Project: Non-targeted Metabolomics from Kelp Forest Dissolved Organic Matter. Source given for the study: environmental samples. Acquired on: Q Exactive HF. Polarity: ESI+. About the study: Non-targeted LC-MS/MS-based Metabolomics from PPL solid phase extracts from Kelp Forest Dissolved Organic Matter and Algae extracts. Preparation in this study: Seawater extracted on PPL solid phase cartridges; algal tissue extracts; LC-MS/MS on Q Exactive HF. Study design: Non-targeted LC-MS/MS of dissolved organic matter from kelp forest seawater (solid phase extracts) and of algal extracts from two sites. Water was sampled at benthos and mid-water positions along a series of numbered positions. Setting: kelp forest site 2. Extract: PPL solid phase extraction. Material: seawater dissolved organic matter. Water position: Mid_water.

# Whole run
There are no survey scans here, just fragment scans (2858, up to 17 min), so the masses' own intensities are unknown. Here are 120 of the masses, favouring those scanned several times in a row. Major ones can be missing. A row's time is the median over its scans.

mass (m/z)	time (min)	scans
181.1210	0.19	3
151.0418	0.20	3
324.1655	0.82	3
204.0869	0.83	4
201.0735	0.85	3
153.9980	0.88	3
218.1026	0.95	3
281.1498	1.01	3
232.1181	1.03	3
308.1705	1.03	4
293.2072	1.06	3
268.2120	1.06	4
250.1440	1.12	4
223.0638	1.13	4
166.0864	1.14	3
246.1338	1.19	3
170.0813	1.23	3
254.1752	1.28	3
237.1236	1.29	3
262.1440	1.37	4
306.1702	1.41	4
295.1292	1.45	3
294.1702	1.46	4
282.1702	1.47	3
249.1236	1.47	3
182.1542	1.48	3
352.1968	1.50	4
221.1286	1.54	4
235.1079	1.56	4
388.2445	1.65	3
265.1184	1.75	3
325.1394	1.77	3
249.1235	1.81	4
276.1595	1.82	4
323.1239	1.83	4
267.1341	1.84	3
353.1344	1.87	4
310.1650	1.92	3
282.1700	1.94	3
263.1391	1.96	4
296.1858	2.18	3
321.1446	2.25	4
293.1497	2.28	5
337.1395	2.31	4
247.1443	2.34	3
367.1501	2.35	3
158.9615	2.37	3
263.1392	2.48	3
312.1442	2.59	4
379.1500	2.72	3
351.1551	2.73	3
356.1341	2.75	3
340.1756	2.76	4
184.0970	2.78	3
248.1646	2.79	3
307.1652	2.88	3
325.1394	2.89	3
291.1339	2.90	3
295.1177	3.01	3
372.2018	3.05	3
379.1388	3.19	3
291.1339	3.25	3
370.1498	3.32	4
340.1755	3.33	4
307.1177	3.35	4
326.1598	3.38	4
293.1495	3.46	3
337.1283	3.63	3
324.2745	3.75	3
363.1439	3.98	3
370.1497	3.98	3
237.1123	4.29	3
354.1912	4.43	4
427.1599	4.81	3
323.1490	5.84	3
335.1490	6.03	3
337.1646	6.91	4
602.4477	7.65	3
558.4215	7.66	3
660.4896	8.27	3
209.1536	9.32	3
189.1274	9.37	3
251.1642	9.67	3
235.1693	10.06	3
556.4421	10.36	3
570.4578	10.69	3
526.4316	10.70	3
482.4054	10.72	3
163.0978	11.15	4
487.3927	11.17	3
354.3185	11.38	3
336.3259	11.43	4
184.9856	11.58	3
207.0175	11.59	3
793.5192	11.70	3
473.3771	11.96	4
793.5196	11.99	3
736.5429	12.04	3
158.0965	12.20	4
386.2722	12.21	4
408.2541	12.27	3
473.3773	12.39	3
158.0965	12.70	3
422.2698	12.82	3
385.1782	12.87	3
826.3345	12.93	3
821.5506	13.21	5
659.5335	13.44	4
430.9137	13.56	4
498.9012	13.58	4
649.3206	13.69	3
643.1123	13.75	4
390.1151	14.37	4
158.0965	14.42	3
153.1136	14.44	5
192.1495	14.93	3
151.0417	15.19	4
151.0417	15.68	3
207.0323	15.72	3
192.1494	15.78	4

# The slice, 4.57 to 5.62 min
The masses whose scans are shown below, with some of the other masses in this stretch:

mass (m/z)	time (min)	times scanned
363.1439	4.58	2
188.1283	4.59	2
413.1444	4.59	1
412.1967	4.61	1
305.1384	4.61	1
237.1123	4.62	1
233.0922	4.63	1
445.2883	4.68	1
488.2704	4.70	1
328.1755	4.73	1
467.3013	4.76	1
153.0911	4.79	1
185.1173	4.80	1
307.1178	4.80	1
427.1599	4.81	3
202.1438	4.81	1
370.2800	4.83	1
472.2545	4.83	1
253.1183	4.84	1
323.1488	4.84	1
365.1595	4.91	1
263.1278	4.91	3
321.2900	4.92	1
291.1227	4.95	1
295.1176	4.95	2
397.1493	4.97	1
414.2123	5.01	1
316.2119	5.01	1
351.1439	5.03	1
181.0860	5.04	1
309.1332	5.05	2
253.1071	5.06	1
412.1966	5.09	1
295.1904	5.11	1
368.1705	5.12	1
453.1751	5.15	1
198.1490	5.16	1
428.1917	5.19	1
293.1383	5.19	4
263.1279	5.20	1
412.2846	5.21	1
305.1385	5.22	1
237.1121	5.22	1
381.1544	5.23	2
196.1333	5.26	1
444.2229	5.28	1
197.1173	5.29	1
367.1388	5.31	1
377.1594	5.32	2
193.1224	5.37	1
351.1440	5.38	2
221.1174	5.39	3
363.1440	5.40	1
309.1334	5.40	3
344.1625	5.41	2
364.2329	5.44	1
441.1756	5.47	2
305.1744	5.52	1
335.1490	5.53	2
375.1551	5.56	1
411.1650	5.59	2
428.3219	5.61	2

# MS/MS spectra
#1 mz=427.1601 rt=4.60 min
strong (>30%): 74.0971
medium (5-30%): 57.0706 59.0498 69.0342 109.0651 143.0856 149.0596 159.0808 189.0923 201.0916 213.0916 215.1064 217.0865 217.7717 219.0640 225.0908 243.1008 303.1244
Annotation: Tentative composition C20H27O10+. A better scan would help confirm this. (p = 0.79).
Assigned peaks: 57.0706: C4H9+; 59.0498: C3H7O+; 69.0342: C4H5O+; 109.0651: C7H9O+; 143.0856: C11H11+; 149.0596: C9H9O2+; 159.0808: C11H11O+; 189.0923: C12H13O2+; 201.0916: C13H13O2+; 213.0916: C14H13O2+; 215.1064: C14H15O2+; 217.0865: C13H13O3+; 225.0908: C15H13O2+; 303.1244: C17H19O5+

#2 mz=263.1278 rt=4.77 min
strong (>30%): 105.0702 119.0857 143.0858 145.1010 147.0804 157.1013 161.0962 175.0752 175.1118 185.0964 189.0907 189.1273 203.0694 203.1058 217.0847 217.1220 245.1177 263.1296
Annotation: The ion is C15H19O4+. (p = 1.00).
Assigned peaks: 105.0702: C8H9+; 119.0857: C9H11+; 143.0858: C11H11+; 145.1010: C11H13+; 147.0804: C10H11O+; 157.1013: C12H13+; 161.0962: C11H13O+; 175.0752: C11H11O2+ loss of C4H8O2; 175.1118: C12H15O+ loss of C3H4O3; 185.0964: C13H13O+ loss of C2H6O3; 189.0907: C12H13O2+ loss of C3H6O2; 189.1273: C13H17O+ loss of C2H2O3; 217.1220: C14H17O2+ loss of CH2O2; 245.1177: C15H17O3+ loss of H2O; 263.1296: precursor

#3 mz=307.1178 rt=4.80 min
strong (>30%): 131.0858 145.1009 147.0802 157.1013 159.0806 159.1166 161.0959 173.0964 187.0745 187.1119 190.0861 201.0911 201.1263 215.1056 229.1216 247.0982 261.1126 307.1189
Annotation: The ion is C16H19O6+. (p = 0.99).
Assigned peaks: 131.0858: C10H11+; 145.1009: C11H13+; 147.0802: C10H11O+; 157.1013: C12H13+; 159.0806: C11H11O+; 159.1166: C12H15+; 161.0959: C11H13O+; 173.0964: C12H13O+; 187.1119: C13H15O+; 201.0911: C13H13O2+; 247.0982: C14H15O4+ loss of C2H4O2; 261.1126: C15H17O4+ loss of CH2O2; 307.1189: precursor

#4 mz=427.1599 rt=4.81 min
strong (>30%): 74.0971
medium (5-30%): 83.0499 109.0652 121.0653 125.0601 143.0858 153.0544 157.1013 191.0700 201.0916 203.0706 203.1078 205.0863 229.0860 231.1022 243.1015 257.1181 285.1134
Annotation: Tentative composition C20H27O10+. (p = 0.54).
Assigned peaks: 83.0499: C5H7O+; 109.0652: C7H9O+; 121.0653: C8H9O+; 125.0601: C7H9O2+; 143.0858: C11H11+; 153.0544: C8H9O3+; 157.1013: C12H13+; 191.0700: C11H11O3+; 201.0916: C13H13O2+; 203.0706: C12H11O3+; 203.1078: C13H15O2+; 205.0863: C12H13O3+; 229.0860: C14H13O3+; 231.1022: C14H15O3+; 243.1015: C15H15O3+; 257.1181: C16H17O3+; 285.1134: C17H17O4+

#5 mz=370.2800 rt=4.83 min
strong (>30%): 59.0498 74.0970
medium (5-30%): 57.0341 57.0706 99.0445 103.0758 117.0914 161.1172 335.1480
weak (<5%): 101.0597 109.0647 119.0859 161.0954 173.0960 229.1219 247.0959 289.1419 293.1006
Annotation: Tentative composition C17H40NO7+. (p = 0.51).
Assigned peaks: 57.0341: C3H5O+; 57.0706: C4H9+; 59.0498: C3H7O+; 74.0970: C4H12N+; 99.0445: C5H7O2+; 103.0758: C5H11O2+; 109.0647: C7H9O+; 117.0914: C6H13O2+; 119.0859: C9H11+; 161.1172: C8H17O3+; 173.0960: C12H13O+

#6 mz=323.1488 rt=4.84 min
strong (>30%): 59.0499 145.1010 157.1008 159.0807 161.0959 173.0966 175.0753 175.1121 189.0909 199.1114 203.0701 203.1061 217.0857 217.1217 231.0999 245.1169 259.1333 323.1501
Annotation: Likely formula C17H22O6 ([M+H]+, ion C17H23O6+). (p = 0.86).
Assigned peaks: 59.0499: C3H7O+; 145.1010: C11H13+; 157.1008: C12H13+; 159.0807: C11H11O+; 161.0959: C11H13O+; 173.0966: C12H13O+; 175.0753: C11H11O2+; 175.1121: C12H15O+; 189.0909: C12H13O2+; 199.1114: C14H15O+; 203.0701: C12H11O3+; 217.0857: C13H13O3+; 259.1333: C16H19O3+ loss of CH2O2 + H2O; 323.1501: precursor

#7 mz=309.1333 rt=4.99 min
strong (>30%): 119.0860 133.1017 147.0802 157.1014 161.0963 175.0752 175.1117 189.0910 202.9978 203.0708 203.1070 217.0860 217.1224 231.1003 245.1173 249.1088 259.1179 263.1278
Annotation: Likely formula C16H20O6 ([M+H]+, ion C16H21O6+). (p = 0.84).
Assigned peaks: 119.0860: C9H11+; 133.1017: C10H13+; 147.0802: C10H11O+; 157.1014: C12H13+; 161.0963: C11H13O+; 175.0752: C11H11O2+; 175.1117: C12H15O+; 189.0910: C12H13O2+; 203.0708: C12H11O3+; 203.1070: C13H15O2+; 217.0860: C13H13O3+ loss of C3H8O3; 217.1224: C14H17O2+ loss of C2H4O4; 245.1173: C15H17O3+ loss of CH2O2 + H2O; 259.1179: C12H19O6+ loss of C4H2; 263.1278: C15H19O4+ loss of CH2O2

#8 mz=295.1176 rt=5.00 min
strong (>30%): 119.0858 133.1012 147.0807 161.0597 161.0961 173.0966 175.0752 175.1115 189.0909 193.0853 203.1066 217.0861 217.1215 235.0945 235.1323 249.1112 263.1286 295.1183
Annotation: Likely formula C15H18O6 ([M+H]+, ion C15H19O6+). (p = 0.83).
Assigned peaks: 119.0858: C9H11+; 133.1012: C10H13+; 147.0807: C10H11O+; 161.0597: C10H9O2+; 161.0961: C11H13O+; 173.0966: C12H13O+; 175.0752: C11H11O2+; 175.1115: C12H15O+; 189.0909: C12H13O2+; 203.1066: C13H15O2+ loss of C2H4O4; 217.0861: C13H13O3+ loss of C2H6O3; 295.1183: precursor

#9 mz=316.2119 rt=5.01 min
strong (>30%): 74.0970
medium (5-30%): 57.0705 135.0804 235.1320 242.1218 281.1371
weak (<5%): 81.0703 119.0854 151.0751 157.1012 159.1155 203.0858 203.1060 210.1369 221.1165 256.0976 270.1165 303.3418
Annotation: Tentative composition C16H30NO5+. (p = 0.85).
Assigned peaks: 57.0705: C4H9+; 74.0970: C4H12N+; 119.0854: C9H11+; 135.0804: C9H11O+; 151.0751: C9H11O2+; 157.1012: C12H13+
Candidates for C16H26O5 [M+NH4]+, with the chance of each: 0.10 Artemether, COC1OC2OC3(C)CCC4C(C)CCC(C1C)C24OO3; 0.90 other

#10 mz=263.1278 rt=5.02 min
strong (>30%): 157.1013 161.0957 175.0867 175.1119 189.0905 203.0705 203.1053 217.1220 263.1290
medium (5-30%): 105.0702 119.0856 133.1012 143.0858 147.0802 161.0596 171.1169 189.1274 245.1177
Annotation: The ion is C15H19O4+. (p = 1.00).
Assigned peaks: 105.0702: C8H9+; 119.0856: C9H11+; 133.1012: C10H13+; 143.0858: C11H11+; 147.0802: C10H11O+; 157.1013: C12H13+; 161.0596: C10H9O2+; 161.0957: C11H13O+; 171.1169: C13H15+ loss of C2H4O4; 175.1119: C12H15O+ loss of C3H4O3; 189.1274: C13H17O+ loss of C2H2O3; 203.0705: C12H11O3+ loss of C3H8O; 217.1220: C14H17O2+ loss of CH2O2; 245.1177: C15H17O3+ loss of H2O; 263.1290: precursor

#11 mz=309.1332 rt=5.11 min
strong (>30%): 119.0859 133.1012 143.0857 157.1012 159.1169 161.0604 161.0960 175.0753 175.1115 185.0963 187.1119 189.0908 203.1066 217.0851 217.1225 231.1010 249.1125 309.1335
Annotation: Likely formula C16H20O6 ([M+H]+, ion C16H21O6+). (p = 0.86).
Assigned peaks: 119.0859: C9H11+; 133.1012: C10H13+; 143.0857: C11H11+; 157.1012: C12H13+; 159.1169: C12H15+; 161.0604: C10H9O2+; 161.0960: C11H13O+; 175.0753: C11H11O2+; 175.1115: C12H15O+; 185.0963: C13H13O+; 187.1119: C13H15O+; 189.0908: C12H13O2+; 203.1066: C13H15O2+; 217.1225: C14H17O2+ loss of C2H4O4; 249.1125: C14H17O4+ loss of C2H4O2; 309.1335: precursor

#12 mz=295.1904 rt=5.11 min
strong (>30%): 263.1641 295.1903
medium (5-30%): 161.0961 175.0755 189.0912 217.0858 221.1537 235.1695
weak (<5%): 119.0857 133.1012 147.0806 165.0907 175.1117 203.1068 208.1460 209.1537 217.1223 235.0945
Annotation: Likely formula C17H26O4 ([M+H]+, ion C17H27O4+). (p = 0.83).
Assigned peaks: 119.0857: C9H11+; 133.1012: C10H13+; 147.0806: C10H11O+; 161.0961: C11H13O+; 165.0907: C10H13O2+; 175.1117: C12H15O+; 209.1537: C13H21O2+ loss of C4H6O2; 217.1223: C14H17O2+; 221.1537: C14H21O2+ loss of C3H6O2; 235.1695: C15H23O2+ loss of C2H4O2; 263.1641: C16H23O3+ loss of CH4O; 295.1903: precursor

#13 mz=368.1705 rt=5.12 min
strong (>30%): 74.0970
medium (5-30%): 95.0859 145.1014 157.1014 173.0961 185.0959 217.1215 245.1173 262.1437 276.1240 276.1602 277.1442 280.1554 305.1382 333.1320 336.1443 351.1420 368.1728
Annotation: Tentative composition C18H26NO7+. (p = 0.84).
Assigned peaks: 95.0859: C7H11+; 145.1014: C11H13+; 157.1014: C12H13+; 173.0961: C12H13O+; 185.0959: C13H13O+; 245.1173: C15H17O3+; 262.1437: C15H20NO3+; 276.1240: C15H18NO4+ loss of C3H8O3; 276.1602: C16H22NO3+ loss of C2H4O4; 277.1442: C16H21O4+ loss of C2H5NO3; 280.1554: C15H22NO4+ loss of C3H4O3; 336.1443: C17H22NO6+ loss of CH4O; 368.1728: precursor

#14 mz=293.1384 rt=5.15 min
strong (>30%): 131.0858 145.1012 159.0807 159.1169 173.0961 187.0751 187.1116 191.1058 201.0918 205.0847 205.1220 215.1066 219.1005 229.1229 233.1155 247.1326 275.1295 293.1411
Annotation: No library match. No confident formula. Mass differences fit H2O to 275.1295, CH2O2 to 247.1326, CH2O2 + H2O to 229.1229, C6H10O5 to 131.0858. Small ions: 173.0961 C12H13O+, 159.1169 C12H15+, 145.1012 C11H13+, 131.0858 C10H11+.

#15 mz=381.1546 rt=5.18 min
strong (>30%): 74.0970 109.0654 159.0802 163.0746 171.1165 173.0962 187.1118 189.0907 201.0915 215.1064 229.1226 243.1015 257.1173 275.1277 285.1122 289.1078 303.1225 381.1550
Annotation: Likely formula C19H24O8 ([M+H]+, ion C19H25O8+). (p = 0.89).
Assigned peaks: 109.0654: C7H9O+; 159.0802: C11H11O+; 171.1165: C13H15+; 173.0962: C12H13O+; 187.1118: C13H15O+; 189.0907: C12H13O2+; 201.0915: C13H13O2+; 215.1064: C14H15O2+; 229.1226: C15H17O2+; 243.1015: C15H15O3+; 257.1173: C16H17O3+; 275.1277: C16H19O4+; 285.1122: C17H17O4+; 289.1078: C16H17O5+ loss of C3H8O3; 381.1550: precursor

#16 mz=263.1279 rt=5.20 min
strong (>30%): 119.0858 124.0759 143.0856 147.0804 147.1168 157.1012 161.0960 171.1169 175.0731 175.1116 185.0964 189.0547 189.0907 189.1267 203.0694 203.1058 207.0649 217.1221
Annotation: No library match. No confident formula. Mass differences fit CH2O2 to 217.1221, C4H8 to 207.0649. Small ions: 171.1169 C13H15+, 157.1012 C12H13+, 147.0804 C10H11O+, 143.0856 C11H11+, 124.0759 C7H10NO+, 119.0858 C9H11+.

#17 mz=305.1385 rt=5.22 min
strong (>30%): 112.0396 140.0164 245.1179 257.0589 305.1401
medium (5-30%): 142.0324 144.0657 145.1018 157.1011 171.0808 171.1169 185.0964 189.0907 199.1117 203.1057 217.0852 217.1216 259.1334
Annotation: The ion is C17H21O5+. A better scan would help confirm this.

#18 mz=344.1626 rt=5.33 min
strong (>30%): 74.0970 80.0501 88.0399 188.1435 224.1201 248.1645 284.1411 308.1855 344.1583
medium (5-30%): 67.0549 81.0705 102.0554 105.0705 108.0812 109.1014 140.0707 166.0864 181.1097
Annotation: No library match. No confident formula. Mass differences fit C2H4O2 to 284.1411. Small ions: 140.0707 C7H10NO2+, 109.1014 C8H13+, 108.0812 C7H10N+, 105.0705 C8H9+, 102.0554 C4H8NO2+, 88.0399 C3H6NO2+, 81.0705 C6H9+, 80.0501 C5H6N+, 74.0970 C4H12N+, 67.0549 C5H7+.

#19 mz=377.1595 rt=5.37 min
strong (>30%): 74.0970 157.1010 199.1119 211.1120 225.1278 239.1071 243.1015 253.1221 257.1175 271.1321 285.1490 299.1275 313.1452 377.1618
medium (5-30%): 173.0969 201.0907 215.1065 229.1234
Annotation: Likely formula C20H24O7 ([M+H]+, ion C20H25O7+). (p = 0.87).
Assigned peaks: 157.1010: C12H13+; 173.0969: C12H13O+; 199.1119: C14H15O+; 201.0907: C13H13O2+; 211.1120: C15H15O+; 215.1065: C14H15O2+; 225.1278: C16H17O+; 229.1234: C15H17O2+; 239.1071: C16H15O2+; 243.1015: C15H15O3+; 253.1221: C17H17O2+; 257.1175: C16H17O3+; 285.1490: C18H21O3+ loss of C2H4O4; 313.1452: C19H21O4+ loss of CH2O2 + H2O; 377.1618: precursor

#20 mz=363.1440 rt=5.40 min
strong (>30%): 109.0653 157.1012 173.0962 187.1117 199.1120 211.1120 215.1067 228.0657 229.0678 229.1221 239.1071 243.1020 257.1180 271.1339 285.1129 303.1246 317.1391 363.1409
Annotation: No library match. No confident formula. Mass differences fit CH2O2 to 317.1391, C2H4O2 to 303.1246, C6H8O6 to 187.1117. Small ions: 173.0962 C12H13O+, 157.1012 C12H13+, 109.0653 C7H9O+.

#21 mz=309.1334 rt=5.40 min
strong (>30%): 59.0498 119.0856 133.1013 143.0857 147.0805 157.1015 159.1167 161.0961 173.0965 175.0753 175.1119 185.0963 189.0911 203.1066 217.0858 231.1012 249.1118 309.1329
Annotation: Likely formula C16H20O6 ([M+H]+, ion C16H21O6+). (p = 0.85).
Assigned peaks: 59.0498: C3H7O+; 119.0856: C9H11+; 133.1013: C10H13+; 143.0857: C11H11+; 147.0805: C10H11O+; 157.1015: C12H13+; 159.1167: C12H15+; 161.0961: C11H13O+; 173.0965: C12H13O+; 175.0753: C11H11O2+; 175.1119: C12H15O+; 185.0963: C13H13O+; 189.0911: C12H13O2+; 203.1066: C13H15O2+; 217.0858: C13H13O3+ loss of C3H8O3; 309.1329: precursor

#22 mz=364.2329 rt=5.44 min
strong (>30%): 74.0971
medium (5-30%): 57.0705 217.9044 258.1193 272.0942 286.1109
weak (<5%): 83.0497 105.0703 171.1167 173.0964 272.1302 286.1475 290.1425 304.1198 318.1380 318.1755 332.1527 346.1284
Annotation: Tentative composition C17H34NO7+. (p = 0.54).
Assigned peaks: 57.0705: C4H9+; 74.0971: C4H12N+; 83.0497: C5H7O+; 105.0703: C8H9+; 171.1167: C13H15+; 173.0964: C12H13O+

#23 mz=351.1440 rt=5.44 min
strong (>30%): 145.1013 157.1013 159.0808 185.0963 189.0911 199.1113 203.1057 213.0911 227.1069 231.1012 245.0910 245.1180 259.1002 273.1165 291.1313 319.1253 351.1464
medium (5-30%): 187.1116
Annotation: Likely formula C18H22O7 ([M+H]+, ion C18H23O7+). (p = 0.84).
Assigned peaks: 145.1013: C11H13+; 157.1013: C12H13+; 159.0808: C11H11O+; 185.0963: C13H13O+; 187.1116: C13H15O+; 189.0911: C12H13O2+; 213.0911: C14H13O2+; 227.1069: C15H15O2+; 245.1180: C15H17O3+; 351.1464: precursor

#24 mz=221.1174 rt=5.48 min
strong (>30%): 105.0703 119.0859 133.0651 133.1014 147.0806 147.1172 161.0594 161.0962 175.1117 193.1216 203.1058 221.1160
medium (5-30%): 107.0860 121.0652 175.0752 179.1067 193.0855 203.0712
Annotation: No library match. Candidate ion formulas, none certain: C13H17O3+ 0.87. Assuming C13H17O3+: peaks explained: 193.0855 C11H13O3+, 179.1067 C11H15O2+, 175.1117 C12H15O+, 175.0752 C11H11O2+, 161.0962 C11H13O+, 161.0594 C10H9O2+, 147.1172 C11H15+, 147.0806 C10H11O+, 133.1014 C10H13+, 133.0651 C9H9O+, 121.0652 C8H9O+, 119.0859 C9H11+, 107.0860 C8H11+, 105.0703 C8H9+. Mass differences fit CH2O2 to 175.1117, C2H6O to 175.0752, C2H4O2 to 161.0962, C2H2O3 to 147.1172.

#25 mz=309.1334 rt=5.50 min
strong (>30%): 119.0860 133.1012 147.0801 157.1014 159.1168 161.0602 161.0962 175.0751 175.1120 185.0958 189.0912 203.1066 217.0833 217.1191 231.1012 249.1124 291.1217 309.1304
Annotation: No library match. No confident formula. Mass differences fit C2H4O2 to 249.1124, C6H10O5 to 147.0801, C6H8O6 to 133.1012. Small ions: 161.0962 C11H13O+, 157.1014 C12H13+, 133.1012 C10H13+, 119.0860 C9H11+.

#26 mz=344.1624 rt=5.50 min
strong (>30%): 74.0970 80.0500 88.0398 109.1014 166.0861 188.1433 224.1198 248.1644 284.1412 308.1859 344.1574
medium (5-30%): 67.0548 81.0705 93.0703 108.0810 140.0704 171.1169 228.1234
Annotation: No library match. No confident formula. Mass differences fit HCl to 308.1859, C2H4O2 to 284.1412. Small ions: 171.1169 C13H15+, 109.1014 C8H13+, 108.0810 C7H10N+, 93.0703 C7H9+, 88.0398 C3H6NO2+, 81.0705 C6H9+, 80.0500 C5H6N+, 74.0970 C4H12N+, 67.0548 C5H7+.

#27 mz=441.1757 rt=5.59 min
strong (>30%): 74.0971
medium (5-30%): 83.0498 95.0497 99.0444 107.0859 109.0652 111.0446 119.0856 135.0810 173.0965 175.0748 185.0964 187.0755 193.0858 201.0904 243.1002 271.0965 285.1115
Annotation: Likely formula C21H28O10 ([M+H]+, ion C21H29O10+). A better scan would help confirm this. (p = 0.89).
Assigned peaks: 83.0498: C5H7O+; 95.0497: C6H7O+; 99.0444: C5H7O2+; 107.0859: C8H11+; 109.0652: C7H9O+; 111.0446: C6H7O2+; 119.0856: C9H11+; 135.0810: C9H11O+; 173.0965: C12H13O+; 185.0964: C13H13O+; 187.0755: C12H11O2+; 193.0858: C11H13O3+

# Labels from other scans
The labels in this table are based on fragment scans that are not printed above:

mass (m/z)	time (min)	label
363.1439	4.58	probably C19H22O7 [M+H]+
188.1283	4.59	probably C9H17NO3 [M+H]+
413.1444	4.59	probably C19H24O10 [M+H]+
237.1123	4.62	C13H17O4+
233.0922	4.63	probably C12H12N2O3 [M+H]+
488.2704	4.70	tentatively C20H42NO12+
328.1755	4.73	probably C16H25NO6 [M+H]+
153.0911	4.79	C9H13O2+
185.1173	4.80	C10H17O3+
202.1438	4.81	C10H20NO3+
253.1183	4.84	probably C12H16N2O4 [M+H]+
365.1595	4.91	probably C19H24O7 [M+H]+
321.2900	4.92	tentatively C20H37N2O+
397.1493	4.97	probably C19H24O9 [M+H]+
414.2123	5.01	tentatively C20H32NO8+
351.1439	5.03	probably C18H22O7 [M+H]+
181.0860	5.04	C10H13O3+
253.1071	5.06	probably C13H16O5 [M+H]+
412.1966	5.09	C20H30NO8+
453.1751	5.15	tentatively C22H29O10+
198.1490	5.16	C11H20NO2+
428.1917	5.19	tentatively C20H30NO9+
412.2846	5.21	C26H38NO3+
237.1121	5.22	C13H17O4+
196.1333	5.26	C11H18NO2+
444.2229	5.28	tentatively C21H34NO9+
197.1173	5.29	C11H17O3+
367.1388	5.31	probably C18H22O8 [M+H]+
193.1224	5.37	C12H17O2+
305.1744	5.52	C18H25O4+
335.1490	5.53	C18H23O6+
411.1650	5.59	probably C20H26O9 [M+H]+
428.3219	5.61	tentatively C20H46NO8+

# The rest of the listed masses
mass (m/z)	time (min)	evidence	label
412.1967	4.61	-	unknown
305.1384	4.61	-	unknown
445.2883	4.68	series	probably a PEG-type polymer or detergent, in a series with steps of C2H4O
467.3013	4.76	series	probably a PEG-type polymer or detergent, in a series with steps of C2H4O
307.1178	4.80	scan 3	C16H19O6+
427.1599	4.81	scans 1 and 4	tentatively C20H27O10+
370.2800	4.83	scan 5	tentatively C17H40NO7+
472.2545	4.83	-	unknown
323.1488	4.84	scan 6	probably C17H22O6 [M+H]+
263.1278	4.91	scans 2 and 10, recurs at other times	C15H19O4+ (perhaps background, or a peak's tail)
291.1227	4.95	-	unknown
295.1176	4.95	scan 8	probably C15H18O6 [M+H]+
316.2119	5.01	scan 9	tentatively C16H30NO5+
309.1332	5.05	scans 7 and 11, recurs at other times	probably C16H20O6 [M+H]+ (perhaps background, or a peak's tail)
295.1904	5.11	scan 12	probably C17H26O4 [M+H]+
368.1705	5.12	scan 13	tentatively C18H26NO7+
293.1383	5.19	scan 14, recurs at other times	unknown (perhaps background, or a peak's tail)
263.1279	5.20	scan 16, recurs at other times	unknown (perhaps background, or a peak's tail)
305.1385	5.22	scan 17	probably C17H21O5+
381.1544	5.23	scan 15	probably C19H24O8 [M+H]+
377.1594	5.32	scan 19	probably C20H24O7 [M+H]+
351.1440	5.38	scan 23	probably C18H22O7 [M+H]+
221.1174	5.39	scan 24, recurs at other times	unknown (perhaps background, or a peak's tail)
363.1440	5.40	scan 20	unknown
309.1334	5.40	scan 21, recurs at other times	probably C16H20O6 [M+H]+ (perhaps background, or a peak's tail)
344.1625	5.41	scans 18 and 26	unknown
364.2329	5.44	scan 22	tentatively C17H34NO7+
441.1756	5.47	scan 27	probably C21H28O10 [M+H]+
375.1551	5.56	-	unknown